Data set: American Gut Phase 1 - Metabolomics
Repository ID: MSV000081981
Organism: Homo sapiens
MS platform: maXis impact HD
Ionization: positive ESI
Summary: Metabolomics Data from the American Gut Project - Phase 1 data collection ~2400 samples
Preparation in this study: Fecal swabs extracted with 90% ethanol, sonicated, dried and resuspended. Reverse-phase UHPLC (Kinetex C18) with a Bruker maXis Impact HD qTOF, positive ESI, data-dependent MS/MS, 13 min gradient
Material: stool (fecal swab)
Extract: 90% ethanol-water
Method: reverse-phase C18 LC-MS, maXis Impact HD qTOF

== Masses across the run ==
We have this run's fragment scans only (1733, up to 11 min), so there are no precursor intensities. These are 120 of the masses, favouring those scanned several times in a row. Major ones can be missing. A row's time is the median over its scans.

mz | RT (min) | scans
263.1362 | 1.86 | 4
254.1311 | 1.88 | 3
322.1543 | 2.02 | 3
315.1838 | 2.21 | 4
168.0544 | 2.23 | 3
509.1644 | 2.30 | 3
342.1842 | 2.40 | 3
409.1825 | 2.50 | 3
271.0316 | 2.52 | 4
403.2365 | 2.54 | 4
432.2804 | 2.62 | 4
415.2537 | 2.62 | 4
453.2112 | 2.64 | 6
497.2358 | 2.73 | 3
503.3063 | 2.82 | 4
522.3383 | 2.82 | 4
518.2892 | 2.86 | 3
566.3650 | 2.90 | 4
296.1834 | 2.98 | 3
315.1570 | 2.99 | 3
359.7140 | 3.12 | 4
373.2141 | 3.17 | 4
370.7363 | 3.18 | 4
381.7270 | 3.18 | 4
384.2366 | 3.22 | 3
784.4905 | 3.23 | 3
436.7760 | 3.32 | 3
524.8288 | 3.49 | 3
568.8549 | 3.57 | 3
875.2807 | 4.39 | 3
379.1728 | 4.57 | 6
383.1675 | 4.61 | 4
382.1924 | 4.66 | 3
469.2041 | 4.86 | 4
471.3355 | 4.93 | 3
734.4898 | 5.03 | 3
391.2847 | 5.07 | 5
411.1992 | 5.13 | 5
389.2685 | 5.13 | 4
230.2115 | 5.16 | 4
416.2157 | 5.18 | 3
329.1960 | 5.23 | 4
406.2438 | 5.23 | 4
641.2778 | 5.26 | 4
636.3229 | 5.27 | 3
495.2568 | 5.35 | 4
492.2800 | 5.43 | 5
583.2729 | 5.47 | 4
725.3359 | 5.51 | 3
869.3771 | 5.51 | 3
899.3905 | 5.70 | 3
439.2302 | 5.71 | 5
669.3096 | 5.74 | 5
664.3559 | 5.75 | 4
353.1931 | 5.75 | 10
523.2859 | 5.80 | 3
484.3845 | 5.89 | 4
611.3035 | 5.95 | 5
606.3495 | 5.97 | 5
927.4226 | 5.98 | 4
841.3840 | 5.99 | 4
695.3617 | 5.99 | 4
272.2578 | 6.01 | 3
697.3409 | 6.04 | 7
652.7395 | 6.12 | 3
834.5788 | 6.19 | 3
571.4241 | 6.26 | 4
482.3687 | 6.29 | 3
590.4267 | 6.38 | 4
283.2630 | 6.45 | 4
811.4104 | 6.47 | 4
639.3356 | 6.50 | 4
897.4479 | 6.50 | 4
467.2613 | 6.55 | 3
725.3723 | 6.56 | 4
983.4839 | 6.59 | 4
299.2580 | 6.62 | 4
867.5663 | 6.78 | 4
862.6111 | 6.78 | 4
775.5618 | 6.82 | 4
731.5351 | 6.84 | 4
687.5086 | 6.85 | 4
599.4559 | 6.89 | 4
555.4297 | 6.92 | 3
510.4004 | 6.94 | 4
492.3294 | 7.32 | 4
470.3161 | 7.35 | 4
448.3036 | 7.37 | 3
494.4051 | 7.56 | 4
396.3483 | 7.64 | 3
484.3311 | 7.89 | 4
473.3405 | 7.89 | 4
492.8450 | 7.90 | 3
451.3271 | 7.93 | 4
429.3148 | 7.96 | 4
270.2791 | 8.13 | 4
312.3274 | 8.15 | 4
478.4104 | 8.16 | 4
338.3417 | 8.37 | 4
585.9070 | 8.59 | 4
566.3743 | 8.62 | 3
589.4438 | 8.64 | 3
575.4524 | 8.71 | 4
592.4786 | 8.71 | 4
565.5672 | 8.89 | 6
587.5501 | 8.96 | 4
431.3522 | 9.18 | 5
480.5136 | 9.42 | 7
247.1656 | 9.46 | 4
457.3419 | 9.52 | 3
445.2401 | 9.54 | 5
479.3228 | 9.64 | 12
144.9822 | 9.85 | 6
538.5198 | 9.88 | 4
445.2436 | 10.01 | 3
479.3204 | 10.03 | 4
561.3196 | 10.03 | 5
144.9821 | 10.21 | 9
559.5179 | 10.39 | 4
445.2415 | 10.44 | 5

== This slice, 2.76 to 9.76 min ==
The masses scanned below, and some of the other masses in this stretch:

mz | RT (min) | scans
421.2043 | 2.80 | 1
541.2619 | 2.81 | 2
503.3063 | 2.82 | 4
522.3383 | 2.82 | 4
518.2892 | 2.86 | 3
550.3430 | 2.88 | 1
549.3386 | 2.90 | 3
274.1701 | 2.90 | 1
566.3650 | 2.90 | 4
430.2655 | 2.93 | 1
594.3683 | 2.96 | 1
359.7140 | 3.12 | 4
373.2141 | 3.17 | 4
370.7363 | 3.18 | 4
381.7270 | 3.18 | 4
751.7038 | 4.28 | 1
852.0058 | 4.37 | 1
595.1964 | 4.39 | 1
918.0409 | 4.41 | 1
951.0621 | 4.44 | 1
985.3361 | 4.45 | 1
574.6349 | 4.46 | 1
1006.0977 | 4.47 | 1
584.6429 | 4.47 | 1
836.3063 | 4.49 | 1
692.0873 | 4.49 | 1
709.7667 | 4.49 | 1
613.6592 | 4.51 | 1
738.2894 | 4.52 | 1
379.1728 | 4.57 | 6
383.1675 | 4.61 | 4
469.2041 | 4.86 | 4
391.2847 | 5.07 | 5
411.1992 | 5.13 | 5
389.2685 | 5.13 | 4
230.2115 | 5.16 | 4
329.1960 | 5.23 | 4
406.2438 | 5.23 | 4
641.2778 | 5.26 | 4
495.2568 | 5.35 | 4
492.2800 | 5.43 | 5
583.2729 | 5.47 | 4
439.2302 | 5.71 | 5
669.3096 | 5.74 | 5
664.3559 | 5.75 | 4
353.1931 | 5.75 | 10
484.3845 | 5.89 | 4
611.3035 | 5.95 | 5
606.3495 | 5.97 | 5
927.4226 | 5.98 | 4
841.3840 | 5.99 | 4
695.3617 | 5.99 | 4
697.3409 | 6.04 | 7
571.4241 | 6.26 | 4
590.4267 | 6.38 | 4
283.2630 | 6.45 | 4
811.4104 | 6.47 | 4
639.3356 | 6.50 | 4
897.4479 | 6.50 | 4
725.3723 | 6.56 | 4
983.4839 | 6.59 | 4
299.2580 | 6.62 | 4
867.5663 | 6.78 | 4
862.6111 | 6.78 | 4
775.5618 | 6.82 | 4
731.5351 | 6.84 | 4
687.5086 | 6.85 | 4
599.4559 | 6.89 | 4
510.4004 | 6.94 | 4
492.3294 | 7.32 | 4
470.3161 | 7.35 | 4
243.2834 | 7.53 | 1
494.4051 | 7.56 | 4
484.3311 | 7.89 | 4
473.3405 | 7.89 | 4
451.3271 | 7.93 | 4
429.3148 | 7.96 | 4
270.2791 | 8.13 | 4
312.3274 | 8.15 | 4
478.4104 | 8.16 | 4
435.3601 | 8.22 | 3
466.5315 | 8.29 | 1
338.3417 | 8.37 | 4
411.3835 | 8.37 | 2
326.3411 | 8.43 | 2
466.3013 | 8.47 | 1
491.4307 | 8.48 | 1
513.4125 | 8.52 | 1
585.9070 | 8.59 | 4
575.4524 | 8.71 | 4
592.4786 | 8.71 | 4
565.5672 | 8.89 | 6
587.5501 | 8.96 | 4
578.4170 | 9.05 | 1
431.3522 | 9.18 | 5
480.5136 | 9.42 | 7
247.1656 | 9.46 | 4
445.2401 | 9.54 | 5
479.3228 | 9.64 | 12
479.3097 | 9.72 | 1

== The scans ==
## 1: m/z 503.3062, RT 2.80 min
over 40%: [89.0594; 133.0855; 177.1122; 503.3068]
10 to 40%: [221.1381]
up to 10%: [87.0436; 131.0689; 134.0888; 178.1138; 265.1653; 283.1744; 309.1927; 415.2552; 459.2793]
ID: C22H46O12, seen as [M+H]+. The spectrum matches undecaethylene glycol, OCCOCCOCCOCCOCCOCCOCCOCCOCCOCCOCCO (MSI level 2). Class: Organic oxygen compounds > Organooxygen compounds.
Fragment ions: 503.3068 = C22H47O12+ (precursor); 283.1744 = C12H27O7+ (*OCCOCCOCCOCCOCCOCCO); 265.1653 = C12H25O6+ (*CCOCCOCCOCCOCCOCCO); 89.0594 = C4H9O2+ (*CCOCCO); 87.0436 = C4H7O2+

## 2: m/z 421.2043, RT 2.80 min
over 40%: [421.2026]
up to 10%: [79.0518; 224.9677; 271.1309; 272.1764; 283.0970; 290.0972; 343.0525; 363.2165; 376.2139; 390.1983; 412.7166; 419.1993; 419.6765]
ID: Tentative composition C17H34NaO10+. Another ion of the same compound would help confirm this.

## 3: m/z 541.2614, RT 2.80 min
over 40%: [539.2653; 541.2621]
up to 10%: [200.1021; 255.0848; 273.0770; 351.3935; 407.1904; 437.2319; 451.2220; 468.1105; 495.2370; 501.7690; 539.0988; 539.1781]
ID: Comes out with scan 1, and the two masses fit one molecule, C22H46O12, as [M+H]+ there and [M+K]+ here. That would make the ion C22H46KO12+.

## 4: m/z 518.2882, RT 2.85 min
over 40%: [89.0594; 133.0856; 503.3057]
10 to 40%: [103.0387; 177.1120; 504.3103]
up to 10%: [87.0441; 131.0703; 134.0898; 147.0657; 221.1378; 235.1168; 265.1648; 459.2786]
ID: Small ions: 103.0387 C4H7O3+, 89.0594 C4H9O2+. Possible markers: 89.0594 (polyethylene glycol unit).

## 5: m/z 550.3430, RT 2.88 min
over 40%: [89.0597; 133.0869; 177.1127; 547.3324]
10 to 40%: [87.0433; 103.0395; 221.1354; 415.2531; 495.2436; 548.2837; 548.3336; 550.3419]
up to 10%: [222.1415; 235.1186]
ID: C23H52NO13+; most likely C23H48O13 as [M+NH4]+. No structure assigned.

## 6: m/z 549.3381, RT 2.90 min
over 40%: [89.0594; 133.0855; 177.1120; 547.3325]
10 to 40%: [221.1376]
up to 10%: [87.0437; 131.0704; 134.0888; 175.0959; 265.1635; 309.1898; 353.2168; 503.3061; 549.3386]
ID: Small ions: 131.0704 C6H11O3+, 89.0594 C4H9O2+, 87.0437 C4H7O2+. Possible markers: 89.0594 (polyethylene glycol unit).

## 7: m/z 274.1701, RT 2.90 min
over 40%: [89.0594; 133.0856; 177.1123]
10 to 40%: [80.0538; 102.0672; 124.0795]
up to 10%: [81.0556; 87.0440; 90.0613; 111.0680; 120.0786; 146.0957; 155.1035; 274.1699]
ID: Unknown.

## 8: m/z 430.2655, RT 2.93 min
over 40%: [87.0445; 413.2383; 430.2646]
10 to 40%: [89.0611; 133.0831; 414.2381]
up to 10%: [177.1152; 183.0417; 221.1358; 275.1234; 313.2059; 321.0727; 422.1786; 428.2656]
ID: Precursor loses NH3 to 413.2383. Small ions: 87.0445 C4H7O2+.

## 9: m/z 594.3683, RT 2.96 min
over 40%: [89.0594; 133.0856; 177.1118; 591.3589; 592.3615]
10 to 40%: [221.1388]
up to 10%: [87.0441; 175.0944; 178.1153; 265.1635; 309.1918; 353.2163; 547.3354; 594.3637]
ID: C25H56NO14+; most likely C25H52O14 as [M+NH4]+. No structure assigned. Estimated probability 0.89. Likely class: Organooxygen compounds.
Ranked candidates for C25H52O14 [M+NH4]+: OCCOCCOCCOCCOCCOCCOCCOCCOCCOCCOCCOCCOCO (in silico) (0.08); OCCOCCOCCOCCOCCOCCOCCOCCOCCOCCOCCOCC(O)CO (in silico) (0.05); none of these (0.87)
Fragment ions: 309.1918 = C14H29O7+; 265.1635 = C12H25O6+; 89.0594 = C4H9O2+; 87.0441 = C4H7O2+

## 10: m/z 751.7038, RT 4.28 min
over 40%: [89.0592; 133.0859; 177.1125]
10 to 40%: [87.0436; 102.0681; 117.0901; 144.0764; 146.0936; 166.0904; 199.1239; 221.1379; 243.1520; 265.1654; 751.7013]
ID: Small ions: 89.0592 C4H9O2+, 87.0436 C4H7O2+. Possible markers: 89.0592 (polyethylene glycol unit).

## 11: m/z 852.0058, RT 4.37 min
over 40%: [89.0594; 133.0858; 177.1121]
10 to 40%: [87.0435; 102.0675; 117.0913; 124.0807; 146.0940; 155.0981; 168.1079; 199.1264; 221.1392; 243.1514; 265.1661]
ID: Small ions: 117.0913 C6H13O2+, 89.0594 C4H9O2+, 87.0435 C4H7O2+. Possible markers: 89.0594 (polyethylene glycol unit).

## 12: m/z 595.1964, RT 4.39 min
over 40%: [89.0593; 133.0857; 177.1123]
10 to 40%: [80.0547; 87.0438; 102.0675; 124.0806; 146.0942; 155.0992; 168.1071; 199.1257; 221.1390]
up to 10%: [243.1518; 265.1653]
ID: Small ions: 89.0593 C4H9O2+, 87.0438 C4H7O2+. Possible markers: 89.0593 (polyethylene glycol unit).

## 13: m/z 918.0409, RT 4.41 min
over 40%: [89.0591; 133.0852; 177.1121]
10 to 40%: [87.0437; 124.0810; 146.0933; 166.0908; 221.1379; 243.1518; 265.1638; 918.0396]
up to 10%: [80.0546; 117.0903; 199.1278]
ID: Small ions: 89.0591 C4H9O2+, 87.0437 C4H7O2+. Possible markers: 89.0591 (polyethylene glycol unit).

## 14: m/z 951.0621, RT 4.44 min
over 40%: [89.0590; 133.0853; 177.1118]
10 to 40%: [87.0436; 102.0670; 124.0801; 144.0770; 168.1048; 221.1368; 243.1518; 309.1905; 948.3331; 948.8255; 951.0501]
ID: Small ions: 89.0590 C4H9O2+, 87.0436 C4H7O2+. Possible markers: 89.0590 (polyethylene glycol unit).

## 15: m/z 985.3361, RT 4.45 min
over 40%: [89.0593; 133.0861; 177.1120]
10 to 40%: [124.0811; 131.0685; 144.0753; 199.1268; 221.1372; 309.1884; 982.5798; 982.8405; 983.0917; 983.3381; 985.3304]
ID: Small ions: 89.0593 C4H9O2+. Possible markers: 89.0593 (polyethylene glycol unit).

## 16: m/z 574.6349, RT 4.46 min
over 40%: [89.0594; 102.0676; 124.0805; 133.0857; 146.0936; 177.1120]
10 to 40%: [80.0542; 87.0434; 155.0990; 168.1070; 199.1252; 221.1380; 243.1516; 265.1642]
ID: Small ions: 89.0594 C4H9O2+, 87.0434 C4H7O2+. Possible markers: 89.0594 (polyethylene glycol unit).

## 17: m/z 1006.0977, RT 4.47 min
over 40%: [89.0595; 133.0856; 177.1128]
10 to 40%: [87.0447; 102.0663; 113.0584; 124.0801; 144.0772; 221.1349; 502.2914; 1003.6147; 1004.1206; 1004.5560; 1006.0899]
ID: Small ions: 89.0595 C4H9O2+, 87.0447 C4H7O2+. Possible markers: 89.0595 (polyethylene glycol unit).

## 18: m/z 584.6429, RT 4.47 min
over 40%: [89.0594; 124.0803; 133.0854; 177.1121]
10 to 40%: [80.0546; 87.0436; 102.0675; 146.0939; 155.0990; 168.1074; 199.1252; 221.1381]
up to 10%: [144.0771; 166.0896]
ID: Small ions: 89.0594 C4H9O2+, 87.0436 C4H7O2+. Possible markers: 89.0594 (polyethylene glycol unit).

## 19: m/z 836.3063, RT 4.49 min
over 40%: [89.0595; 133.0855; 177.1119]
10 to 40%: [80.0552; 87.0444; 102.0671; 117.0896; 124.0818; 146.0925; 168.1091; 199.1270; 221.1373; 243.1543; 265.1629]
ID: Small ions: 89.0595 C4H9O2+, 87.0444 C4H7O2+. Possible markers: 89.0595 (polyethylene glycol unit).

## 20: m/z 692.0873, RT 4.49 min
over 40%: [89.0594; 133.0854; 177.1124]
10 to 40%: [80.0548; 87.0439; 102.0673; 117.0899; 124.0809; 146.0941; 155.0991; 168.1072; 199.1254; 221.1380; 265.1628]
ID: Small ions: 89.0594 C4H9O2+, 87.0439 C4H7O2+. Possible markers: 89.0594 (polyethylene glycol unit).

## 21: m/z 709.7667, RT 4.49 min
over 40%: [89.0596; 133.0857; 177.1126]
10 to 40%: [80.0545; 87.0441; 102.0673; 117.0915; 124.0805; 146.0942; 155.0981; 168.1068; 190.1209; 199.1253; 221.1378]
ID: Small ions: 117.0915 C6H13O2+, 89.0596 C4H9O2+, 87.0441 C4H7O2+. Possible markers: 89.0596 (polyethylene glycol unit).

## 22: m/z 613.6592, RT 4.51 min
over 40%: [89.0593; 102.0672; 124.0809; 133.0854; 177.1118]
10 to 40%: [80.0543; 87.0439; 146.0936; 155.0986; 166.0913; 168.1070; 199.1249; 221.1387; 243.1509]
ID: Small ions: 89.0593 C4H9O2+, 87.0439 C4H7O2+. Possible markers: 89.0593 (polyethylene glycol unit).

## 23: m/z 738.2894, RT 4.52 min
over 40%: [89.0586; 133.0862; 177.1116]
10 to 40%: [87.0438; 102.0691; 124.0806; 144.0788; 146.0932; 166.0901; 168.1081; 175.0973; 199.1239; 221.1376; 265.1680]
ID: Small ions: 89.0586 C4H9O2+, 87.0438 C4H7O2+. Possible markers: 89.0586 (polyethylene glycol unit).

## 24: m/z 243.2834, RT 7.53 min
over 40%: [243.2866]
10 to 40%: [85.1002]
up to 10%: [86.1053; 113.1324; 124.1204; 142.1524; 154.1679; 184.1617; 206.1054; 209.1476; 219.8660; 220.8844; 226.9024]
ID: No confident match or formula.

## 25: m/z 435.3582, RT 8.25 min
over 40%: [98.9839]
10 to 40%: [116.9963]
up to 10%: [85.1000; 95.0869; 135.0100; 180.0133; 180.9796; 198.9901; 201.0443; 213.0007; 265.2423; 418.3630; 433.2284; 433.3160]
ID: [M+H]+ of C24H51O4P; best candidate, uncertain: Tris(2-ethylhexyl)phosphate, CCCCC(CC)COP(=O)(OCC(CC)CCCC)OCC(CC)CCCC. Estimated probability 0.52. Likely class: Organic phosphoric acids and derivatives. A better scan would help confirm this.
Ranked candidates for C24H51O4P [M+H]+: Tris(2-ethylhexyl)phosphate, CCCCC(CC)COP(=O)(OCC(CC)CCCC)OCC(CC)CCCC (0.52); trioctyl phosphate, CCCCCCCCOP(=O)(OCCCCCCCC)OCCCCCCCC (0.12); tris(6-methylheptan-2-yl) phosphate, CC(C)CCCC(C)OP(=O)(OC(C)CCCC(C)C)OC(C)CCCC(C)C (0.05); trioctan-4-yl phosphate, CCCCC(CCC)OP(=O)(OC(CCC)CCCC)OC(CCC)CCCC (0.04); tris(5-methylheptyl) phosphate, CCC(C)CCCCOP(=O)(OCCCCC(C)CC)OCCCCC(C)CC (0.04); none of these (0.23)
Fragment ions: 98.9839 = H4O4P+

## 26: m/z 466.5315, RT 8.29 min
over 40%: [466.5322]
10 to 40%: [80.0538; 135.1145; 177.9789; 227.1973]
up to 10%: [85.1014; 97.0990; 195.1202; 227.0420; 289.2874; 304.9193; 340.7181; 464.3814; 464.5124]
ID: Tentative composition C32H68N+. A better scan would help confirm this.

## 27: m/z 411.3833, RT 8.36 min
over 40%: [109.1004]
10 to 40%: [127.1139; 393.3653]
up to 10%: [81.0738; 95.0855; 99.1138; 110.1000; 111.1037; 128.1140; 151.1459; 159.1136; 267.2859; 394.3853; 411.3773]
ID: Tentative composition C26H51O3+. A better scan would help confirm this. Estimated probability 0.84.
Fragment ions: 109.1004 = C8H13+

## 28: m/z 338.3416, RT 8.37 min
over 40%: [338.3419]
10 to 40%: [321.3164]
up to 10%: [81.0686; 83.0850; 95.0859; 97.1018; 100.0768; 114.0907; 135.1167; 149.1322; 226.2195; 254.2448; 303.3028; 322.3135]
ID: C22H44NO+; most likely C22H43NO as [M+H]+. No structure assigned. Estimated probability 0.95. Likely class: Fatty Acyls.
Fragment ions: 338.3419 = C22H44NO+ (precursor); 321.3164 = C22H41O+; 303.3028 = C22H39+; 149.1322 = C11H17+; 135.1167 = C10H15+; 114.0907 = C6H12NO+; 97.1018 = C7H13+; 95.0859 = C7H11+; 83.0850 = C6H11+

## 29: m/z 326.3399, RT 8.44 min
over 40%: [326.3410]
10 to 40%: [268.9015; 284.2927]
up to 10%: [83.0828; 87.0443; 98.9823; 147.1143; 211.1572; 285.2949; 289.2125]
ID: Composition C21H44NO+; not identified further. A better scan would help confirm this.

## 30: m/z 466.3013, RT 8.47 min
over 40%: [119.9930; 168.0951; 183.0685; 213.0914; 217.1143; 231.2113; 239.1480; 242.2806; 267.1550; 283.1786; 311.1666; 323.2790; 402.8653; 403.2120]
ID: Tentative composition C26H44NO4S+. A better scan would help confirm this.

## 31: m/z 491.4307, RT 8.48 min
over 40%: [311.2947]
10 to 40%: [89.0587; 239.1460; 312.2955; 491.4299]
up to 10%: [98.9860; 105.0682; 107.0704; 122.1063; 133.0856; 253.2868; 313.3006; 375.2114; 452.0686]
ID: Composition C28H59O6+; not identified further. A better scan would help confirm this. Some main peaks are unassigned, so the spectrum may be mixed.

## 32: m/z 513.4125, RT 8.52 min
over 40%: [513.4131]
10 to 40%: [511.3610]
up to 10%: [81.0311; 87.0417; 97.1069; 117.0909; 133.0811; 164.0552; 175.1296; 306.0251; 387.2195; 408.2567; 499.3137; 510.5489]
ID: Tentative composition C28H58NaO6+. Another ion of the same compound would help confirm this.

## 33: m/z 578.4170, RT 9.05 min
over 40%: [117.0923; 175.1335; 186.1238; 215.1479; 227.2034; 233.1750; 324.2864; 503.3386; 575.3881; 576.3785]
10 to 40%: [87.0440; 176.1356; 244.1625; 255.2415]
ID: Small ions: 87.0440 C4H7O2+.

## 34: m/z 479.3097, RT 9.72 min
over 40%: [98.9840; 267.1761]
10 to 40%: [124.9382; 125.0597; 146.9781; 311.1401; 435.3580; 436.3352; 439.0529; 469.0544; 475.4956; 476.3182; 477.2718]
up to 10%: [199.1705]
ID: Tentative composition C24H48O7P+. A better scan would help confirm this.

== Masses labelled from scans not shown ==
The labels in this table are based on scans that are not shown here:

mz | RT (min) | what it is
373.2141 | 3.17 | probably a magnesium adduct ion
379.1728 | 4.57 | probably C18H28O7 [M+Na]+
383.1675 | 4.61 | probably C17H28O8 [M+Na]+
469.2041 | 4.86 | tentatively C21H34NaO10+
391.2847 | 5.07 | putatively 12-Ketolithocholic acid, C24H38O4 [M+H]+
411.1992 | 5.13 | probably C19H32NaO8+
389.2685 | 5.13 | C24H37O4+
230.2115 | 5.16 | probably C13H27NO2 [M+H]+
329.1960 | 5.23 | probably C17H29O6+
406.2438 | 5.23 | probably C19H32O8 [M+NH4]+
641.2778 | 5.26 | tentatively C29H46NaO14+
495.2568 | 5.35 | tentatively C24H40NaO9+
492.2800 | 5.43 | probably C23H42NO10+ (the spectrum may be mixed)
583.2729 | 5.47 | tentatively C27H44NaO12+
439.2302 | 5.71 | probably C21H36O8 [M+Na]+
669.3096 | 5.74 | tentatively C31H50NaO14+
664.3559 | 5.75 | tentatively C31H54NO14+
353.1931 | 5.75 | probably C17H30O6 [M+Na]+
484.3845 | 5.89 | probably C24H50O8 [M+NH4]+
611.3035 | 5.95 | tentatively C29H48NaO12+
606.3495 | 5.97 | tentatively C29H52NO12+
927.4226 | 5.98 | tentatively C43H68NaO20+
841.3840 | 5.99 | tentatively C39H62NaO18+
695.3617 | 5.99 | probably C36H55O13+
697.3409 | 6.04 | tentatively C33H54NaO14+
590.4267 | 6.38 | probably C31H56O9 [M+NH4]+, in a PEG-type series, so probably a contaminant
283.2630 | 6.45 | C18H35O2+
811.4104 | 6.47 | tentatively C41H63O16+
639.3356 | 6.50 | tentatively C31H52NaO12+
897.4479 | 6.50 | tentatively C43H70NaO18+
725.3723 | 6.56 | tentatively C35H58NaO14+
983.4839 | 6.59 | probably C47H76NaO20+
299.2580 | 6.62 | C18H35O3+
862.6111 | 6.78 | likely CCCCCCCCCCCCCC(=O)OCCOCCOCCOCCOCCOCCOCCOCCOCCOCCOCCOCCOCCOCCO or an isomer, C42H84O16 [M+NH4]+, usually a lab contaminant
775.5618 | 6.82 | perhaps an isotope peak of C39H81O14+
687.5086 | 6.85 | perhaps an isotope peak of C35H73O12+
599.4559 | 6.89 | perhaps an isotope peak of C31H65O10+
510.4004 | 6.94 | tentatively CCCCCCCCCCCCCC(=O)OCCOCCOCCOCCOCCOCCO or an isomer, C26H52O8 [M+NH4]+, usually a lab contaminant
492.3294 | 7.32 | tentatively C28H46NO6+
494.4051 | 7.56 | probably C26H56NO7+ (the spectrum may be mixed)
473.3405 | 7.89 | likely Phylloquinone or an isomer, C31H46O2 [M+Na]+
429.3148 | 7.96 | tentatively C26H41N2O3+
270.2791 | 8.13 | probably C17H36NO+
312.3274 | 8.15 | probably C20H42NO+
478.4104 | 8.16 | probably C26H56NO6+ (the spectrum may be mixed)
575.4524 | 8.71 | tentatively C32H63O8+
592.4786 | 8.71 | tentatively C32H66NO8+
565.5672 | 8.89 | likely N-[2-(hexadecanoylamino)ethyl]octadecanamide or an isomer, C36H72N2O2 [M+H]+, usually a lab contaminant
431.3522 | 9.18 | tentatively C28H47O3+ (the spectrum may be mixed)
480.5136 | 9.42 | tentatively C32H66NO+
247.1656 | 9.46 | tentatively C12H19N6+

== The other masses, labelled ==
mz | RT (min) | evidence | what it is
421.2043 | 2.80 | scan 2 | tentatively C17H34NaO10+
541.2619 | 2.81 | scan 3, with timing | probably [M+K]+ of the molecule that gives 503.3063 (putatively undecaethylene glycol), usually a lab contaminant
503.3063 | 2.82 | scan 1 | putatively undecaethylene glycol, C22H46O12 [M+H]+, usually a lab contaminant
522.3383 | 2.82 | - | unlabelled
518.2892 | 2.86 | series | likely a PEG-type polymer or detergent, in a series 44.026 Da apart in neutral mass
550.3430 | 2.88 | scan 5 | probably C23H48O13 [M+NH4]+, in a PEG-type series, so probably a contaminant
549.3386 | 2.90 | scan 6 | unlabelled
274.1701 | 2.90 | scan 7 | unlabelled
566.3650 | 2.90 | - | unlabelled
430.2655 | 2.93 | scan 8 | unlabelled
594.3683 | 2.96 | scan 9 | probably C25H52O14 [M+NH4]+, in a PEG-type series, so probably a contaminant
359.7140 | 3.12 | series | likely a PEG-type polymer or detergent, in a series 44.026 Da apart in neutral mass
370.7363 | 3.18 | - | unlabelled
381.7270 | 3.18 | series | likely a PEG-type polymer or detergent, in a series 44.026 Da apart in neutral mass
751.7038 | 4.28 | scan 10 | unlabelled
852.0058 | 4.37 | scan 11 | unlabelled
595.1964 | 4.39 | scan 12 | unlabelled
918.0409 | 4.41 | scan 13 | unlabelled
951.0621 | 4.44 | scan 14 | unlabelled
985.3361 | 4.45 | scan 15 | unlabelled
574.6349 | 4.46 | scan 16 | unlabelled
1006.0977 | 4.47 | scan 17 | unlabelled
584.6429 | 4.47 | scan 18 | unlabelled
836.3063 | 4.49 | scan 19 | unlabelled
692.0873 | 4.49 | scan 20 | unlabelled
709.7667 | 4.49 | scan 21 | unlabelled
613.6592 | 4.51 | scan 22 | unlabelled
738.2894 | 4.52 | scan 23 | unlabelled
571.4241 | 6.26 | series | likely a PEG-type polymer or detergent, in a series 44.026 Da apart in neutral mass
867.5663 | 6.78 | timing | probably [M+Na]+ of the molecule that gives 862.6111 (C42H84O16), usually a lab contaminant
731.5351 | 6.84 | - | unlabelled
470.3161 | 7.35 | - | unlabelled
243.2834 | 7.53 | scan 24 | unlabelled
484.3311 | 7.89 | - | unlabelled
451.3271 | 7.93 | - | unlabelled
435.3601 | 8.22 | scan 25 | tentatively Tris(2-ethylhexyl)phosphate, C24H51O4P [M+H]+, usually a lab contaminant
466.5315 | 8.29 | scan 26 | tentatively C32H68N+
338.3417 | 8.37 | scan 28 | probably C22H43NO [M+H]+
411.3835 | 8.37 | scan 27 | tentatively C26H51O3+
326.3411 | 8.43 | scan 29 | probably C21H44NO+
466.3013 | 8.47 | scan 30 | tentatively C26H44NO4S+
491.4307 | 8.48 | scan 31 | probably C28H59O6+ (the spectrum may be mixed)
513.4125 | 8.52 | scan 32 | tentatively C28H58NaO6+
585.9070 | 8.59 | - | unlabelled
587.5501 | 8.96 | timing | probably [M+Na]+ of the molecule that gives 565.5672 (likely N-[2-(hexadecanoylamino)ethyl]octadecanamide or an isomer), usually a lab contaminant
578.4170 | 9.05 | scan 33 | unlabelled
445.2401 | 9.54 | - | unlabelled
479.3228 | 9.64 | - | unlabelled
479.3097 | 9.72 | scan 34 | tentatively C24H48O7P+

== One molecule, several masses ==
- At 2.82 min, 2 masses probably come from one molecule, putatively undecaethylene glycol (C22H46O12), usually a lab contaminant: 503.3063 [M+H]+ and 541.2619 [M+K]+.
- At 6.78 min, 2 masses probably come from one molecule, likely CCCCCCCCCCCCCC(=O)OCCOCCOCCOCCOCCOCCOCCOCCOCCOCCOCCOCCOCCOCCO or an isomer (C42H84O16), usually a lab contaminant: 862.6111 [M+NH4]+ and 867.5663 [M+Na]+.
- At 8.89 min, 2 masses probably come from one molecule, likely N-[2-(hexadecanoylamino)ethyl]octadecanamide or an isomer (C36H72N2O2), usually a lab contaminant: 565.5672 [M+H]+ and 587.5501 [M+Na]+.